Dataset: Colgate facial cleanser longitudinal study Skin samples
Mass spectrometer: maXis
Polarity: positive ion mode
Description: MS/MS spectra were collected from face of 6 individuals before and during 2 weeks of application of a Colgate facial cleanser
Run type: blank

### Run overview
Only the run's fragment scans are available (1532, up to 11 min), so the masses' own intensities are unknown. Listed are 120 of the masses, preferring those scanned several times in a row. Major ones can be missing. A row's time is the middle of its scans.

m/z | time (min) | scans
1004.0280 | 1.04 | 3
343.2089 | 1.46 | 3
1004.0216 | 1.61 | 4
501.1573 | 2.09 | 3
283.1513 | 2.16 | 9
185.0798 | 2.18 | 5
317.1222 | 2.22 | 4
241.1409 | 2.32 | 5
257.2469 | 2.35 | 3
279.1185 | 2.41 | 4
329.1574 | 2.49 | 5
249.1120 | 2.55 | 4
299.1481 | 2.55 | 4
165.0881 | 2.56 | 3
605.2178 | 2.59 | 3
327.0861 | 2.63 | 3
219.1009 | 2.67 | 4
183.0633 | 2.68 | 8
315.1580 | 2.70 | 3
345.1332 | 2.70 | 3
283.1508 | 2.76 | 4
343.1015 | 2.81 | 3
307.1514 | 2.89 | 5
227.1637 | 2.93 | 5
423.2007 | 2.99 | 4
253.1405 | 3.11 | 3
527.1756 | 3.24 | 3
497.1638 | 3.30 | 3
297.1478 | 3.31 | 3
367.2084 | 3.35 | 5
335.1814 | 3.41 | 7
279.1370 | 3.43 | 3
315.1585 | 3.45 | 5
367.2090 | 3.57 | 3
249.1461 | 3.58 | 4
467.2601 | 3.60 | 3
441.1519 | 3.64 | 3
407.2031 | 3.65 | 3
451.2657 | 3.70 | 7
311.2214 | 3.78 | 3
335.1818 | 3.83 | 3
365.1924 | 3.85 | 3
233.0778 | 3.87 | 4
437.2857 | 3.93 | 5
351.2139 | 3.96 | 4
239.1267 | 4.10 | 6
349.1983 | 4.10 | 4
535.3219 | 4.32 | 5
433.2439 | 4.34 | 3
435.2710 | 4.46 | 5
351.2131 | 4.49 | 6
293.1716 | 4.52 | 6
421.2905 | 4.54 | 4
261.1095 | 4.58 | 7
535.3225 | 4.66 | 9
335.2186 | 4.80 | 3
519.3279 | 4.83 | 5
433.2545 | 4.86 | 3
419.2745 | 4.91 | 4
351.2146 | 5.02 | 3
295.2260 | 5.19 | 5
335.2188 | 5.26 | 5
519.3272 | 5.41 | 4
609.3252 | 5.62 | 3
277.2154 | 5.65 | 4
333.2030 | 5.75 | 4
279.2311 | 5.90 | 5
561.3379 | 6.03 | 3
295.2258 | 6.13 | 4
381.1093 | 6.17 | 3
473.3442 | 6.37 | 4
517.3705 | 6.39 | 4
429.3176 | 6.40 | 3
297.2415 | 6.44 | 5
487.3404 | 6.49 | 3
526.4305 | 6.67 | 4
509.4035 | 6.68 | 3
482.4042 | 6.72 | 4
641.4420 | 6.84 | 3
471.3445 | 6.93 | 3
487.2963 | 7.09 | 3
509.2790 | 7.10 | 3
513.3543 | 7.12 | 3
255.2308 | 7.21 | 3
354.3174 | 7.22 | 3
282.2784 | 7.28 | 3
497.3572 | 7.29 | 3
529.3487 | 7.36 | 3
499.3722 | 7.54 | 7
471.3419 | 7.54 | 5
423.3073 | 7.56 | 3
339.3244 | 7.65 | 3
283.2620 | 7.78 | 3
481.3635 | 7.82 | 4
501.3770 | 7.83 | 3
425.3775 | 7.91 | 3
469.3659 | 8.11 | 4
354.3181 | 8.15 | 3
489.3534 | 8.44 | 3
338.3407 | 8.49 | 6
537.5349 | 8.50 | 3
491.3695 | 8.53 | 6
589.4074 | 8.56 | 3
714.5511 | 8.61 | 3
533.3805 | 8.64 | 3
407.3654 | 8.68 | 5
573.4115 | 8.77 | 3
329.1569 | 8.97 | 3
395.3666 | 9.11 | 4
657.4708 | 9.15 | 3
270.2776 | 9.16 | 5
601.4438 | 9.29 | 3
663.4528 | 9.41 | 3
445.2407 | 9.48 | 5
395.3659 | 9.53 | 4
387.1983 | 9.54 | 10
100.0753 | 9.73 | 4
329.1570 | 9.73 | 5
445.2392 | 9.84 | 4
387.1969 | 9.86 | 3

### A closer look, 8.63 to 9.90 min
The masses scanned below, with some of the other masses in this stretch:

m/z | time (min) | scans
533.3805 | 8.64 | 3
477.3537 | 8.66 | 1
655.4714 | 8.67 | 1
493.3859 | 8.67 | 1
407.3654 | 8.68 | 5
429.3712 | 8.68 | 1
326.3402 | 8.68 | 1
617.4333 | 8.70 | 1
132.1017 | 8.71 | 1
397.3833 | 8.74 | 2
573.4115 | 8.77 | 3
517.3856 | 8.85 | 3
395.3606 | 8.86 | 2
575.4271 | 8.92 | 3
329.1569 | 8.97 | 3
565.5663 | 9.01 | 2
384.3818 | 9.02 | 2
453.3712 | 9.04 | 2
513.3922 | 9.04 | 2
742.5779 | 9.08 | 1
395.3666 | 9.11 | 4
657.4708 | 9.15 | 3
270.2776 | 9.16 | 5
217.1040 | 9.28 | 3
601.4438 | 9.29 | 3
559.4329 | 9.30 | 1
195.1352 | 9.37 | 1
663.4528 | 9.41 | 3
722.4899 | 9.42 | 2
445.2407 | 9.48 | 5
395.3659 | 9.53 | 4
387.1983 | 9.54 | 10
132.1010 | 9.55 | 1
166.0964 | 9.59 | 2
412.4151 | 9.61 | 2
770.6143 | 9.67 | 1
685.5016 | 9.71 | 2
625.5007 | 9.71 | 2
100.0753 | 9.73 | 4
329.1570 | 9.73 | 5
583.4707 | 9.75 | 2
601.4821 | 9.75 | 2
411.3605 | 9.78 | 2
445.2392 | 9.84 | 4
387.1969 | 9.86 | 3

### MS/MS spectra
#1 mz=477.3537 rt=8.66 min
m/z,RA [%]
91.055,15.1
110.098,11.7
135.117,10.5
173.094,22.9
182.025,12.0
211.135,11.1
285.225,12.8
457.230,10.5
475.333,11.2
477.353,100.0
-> Best ion formula, uncertain: C27H50NaO5+. Another ion of the same compound would help confirm this.

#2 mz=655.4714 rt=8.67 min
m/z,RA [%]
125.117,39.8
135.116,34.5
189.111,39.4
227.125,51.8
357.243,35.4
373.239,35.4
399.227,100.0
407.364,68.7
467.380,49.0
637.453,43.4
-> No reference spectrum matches. No confident formula.

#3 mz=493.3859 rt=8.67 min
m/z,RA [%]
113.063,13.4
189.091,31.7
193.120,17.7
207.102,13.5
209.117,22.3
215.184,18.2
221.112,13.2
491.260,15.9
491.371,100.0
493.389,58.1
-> Best ion formula, uncertain: C30H53O5+. This scan alone may not settle the call.

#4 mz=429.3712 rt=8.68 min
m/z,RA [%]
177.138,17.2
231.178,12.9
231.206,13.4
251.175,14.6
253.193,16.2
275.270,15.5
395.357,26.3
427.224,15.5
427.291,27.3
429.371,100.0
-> Best ion formula, uncertain: C29H49O2+. Some main peaks are unassigned, so the spectrum may be mixed.

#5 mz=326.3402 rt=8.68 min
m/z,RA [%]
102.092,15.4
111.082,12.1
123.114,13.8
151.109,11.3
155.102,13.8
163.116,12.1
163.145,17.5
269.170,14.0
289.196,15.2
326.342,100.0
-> Best ion formula, uncertain: C21H44NO+. This scan alone may not settle the call.

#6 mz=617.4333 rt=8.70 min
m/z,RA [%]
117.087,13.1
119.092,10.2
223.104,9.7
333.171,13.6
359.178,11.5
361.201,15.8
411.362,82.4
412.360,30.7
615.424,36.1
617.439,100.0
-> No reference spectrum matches. No confident formula.

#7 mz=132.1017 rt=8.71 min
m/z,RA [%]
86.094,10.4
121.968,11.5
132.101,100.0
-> Ion formula C6H14NO2+; adduct and structure open. This scan alone may not settle the call.

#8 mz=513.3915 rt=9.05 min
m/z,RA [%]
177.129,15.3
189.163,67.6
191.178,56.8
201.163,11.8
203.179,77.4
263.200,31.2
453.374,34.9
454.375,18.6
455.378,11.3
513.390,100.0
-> Ion formula C33H53O4+; adduct and structure open. Likely class: Prenol lipids.
Peak formulas, by exact mass: 189.163: C14H21+; 191.178: C14H23+; 201.163: C15H21+; 203.179: C15H23+; 263.200: C17H27O2+; 453.374: C31H49O2+ loss of C2H4O2; 513.390: precursor

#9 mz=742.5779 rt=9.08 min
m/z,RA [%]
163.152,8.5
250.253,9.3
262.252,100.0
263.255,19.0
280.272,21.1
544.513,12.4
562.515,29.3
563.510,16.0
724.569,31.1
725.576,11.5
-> Likely formula C42H79NO9 ([M+H]+, ion C42H80NO9+). Likely class: Sphingolipids.
Peak formulas, by exact mass: 250.253: C17H32N+; 262.252: C18H32N+; 562.515: C36H68NO3+; 724.569: C42H78NO8+ loss of H2O

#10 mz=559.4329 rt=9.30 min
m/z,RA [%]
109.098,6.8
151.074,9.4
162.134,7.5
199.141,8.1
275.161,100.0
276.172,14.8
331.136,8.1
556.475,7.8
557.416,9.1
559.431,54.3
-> Best ion formula, uncertain: C35H59O5+. Some main peaks are unassigned, so the spectrum may be mixed.

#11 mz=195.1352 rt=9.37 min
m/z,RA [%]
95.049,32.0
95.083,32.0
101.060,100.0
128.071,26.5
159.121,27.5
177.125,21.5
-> Likely formula C10H20O2 ([M+Na]+, ion C10H20NaO2+).
Peak formulas, by exact mass: 101.060: C5H9O2+ loss of C5H11Na; 177.125: C10H18NaO+ loss of H2O
Ranked candidates for C10H20O2 [M+Na]+: Hydroxycitronellal, CC(CC=O)CCCC(C)(C)O (0.43); something else (0.57)

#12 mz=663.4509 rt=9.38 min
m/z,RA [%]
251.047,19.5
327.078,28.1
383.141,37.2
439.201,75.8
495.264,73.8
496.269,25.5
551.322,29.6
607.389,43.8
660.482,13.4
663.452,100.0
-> Level 3: C42H63O4P | [M+H]+ | Tris(2,4-di-tert-butylphenyl)phosphate or isomer | CC(C)(C)c1ccc(OP(=O)(Oc2ccc(C(C)(C)C)cc2C(C)(C)C)Oc2ccc(C(C)(C)C)cc2C(C)(C)C)c(C(C)(C)C)c1. Belongs to Organic acids and derivatives > Organic phosphoric acids and derivatives.
Peak formulas, by exact mass: 383.141: C22H24O4P+; 439.201: C26H32O4P+; 495.264: C30H40O4P+; 607.389: C38H56O4P+ loss of C4H8; 663.452: precursor

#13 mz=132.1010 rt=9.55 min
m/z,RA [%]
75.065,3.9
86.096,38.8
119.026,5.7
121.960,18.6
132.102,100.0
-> Likely formula C6H13NO2 ([M+H]+, ion C6H14NO2+). Likely class: Carboxylic acids and derivatives.
Peak formulas, by exact mass: 86.096: C5H12N+ loss of CH2O2; 132.102: precursor

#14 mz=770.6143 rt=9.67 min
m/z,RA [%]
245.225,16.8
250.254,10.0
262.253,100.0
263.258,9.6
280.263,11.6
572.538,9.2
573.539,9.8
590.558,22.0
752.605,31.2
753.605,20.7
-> Likely formula C44H83NO9 ([M+H]+, ion C44H84NO9+). Likely class: Sphingolipids.
Peak formulas, by exact mass: 245.225: C18H29+; 250.254: C17H32N+; 262.253: C18H32N+; 280.263: C18H34NO+; 572.538: C38H70NO2+; 573.539: C42H69+; 752.605: C44H82NO8+ loss of H2O

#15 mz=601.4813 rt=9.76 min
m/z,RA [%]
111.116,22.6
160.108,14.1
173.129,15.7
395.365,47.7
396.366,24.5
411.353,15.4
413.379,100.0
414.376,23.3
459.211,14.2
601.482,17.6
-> Best ion formula, uncertain: C38H65O5+. This scan alone may not settle the call.

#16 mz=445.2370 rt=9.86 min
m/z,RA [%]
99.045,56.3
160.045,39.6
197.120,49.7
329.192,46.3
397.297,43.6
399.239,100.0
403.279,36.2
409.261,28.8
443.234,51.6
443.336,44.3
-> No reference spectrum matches. No confident formula. Precursor loses HCl to 409.261. Low-mass fragments fit 99.045 C5H7O2+.

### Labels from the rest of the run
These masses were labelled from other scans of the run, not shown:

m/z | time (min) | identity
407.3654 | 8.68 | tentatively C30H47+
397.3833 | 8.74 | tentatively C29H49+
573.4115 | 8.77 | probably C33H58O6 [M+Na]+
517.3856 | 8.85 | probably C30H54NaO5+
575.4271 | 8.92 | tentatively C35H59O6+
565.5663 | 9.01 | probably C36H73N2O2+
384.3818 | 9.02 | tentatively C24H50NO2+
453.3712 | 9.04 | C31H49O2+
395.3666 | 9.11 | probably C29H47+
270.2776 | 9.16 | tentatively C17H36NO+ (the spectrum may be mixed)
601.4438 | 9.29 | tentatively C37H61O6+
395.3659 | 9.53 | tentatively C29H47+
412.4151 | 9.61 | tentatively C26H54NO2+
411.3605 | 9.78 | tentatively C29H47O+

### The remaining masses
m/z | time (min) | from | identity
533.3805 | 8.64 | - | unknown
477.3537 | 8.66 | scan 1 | tentatively C27H50NaO5+
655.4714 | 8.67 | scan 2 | unknown
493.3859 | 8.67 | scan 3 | tentatively C30H53O5+
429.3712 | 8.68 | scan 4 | tentatively C29H49O2+ (the spectrum may be mixed)
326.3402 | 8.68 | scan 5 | tentatively C21H44NO+
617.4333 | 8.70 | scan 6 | unknown
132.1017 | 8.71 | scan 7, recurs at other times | probably C6H14NO2+ (perhaps background, or a peak's tail)
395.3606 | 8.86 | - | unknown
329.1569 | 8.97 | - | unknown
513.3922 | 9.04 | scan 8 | C33H53O4+
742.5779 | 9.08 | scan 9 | probably C42H79NO9 [M+H]+
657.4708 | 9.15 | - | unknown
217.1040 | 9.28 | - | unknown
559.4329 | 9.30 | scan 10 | tentatively C35H59O5+ (the spectrum may be mixed)
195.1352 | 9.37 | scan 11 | probably C10H20O2 [M+Na]+
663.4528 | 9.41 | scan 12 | tentatively Tris(2,4-di-tert-butylphenyl)phosphate or an isomer, C42H63O4P [M+H]+, usually a lab contaminant
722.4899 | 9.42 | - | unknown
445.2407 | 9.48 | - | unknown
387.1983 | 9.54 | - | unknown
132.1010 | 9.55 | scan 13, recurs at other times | probably C6H13NO2 [M+H]+ (perhaps background, or a peak's tail)
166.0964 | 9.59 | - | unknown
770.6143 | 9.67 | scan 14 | probably C44H83NO9 [M+H]+
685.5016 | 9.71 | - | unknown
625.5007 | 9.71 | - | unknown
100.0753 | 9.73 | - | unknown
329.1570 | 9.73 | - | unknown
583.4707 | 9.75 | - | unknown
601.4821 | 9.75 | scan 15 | tentatively C38H65O5+
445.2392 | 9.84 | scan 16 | unknown
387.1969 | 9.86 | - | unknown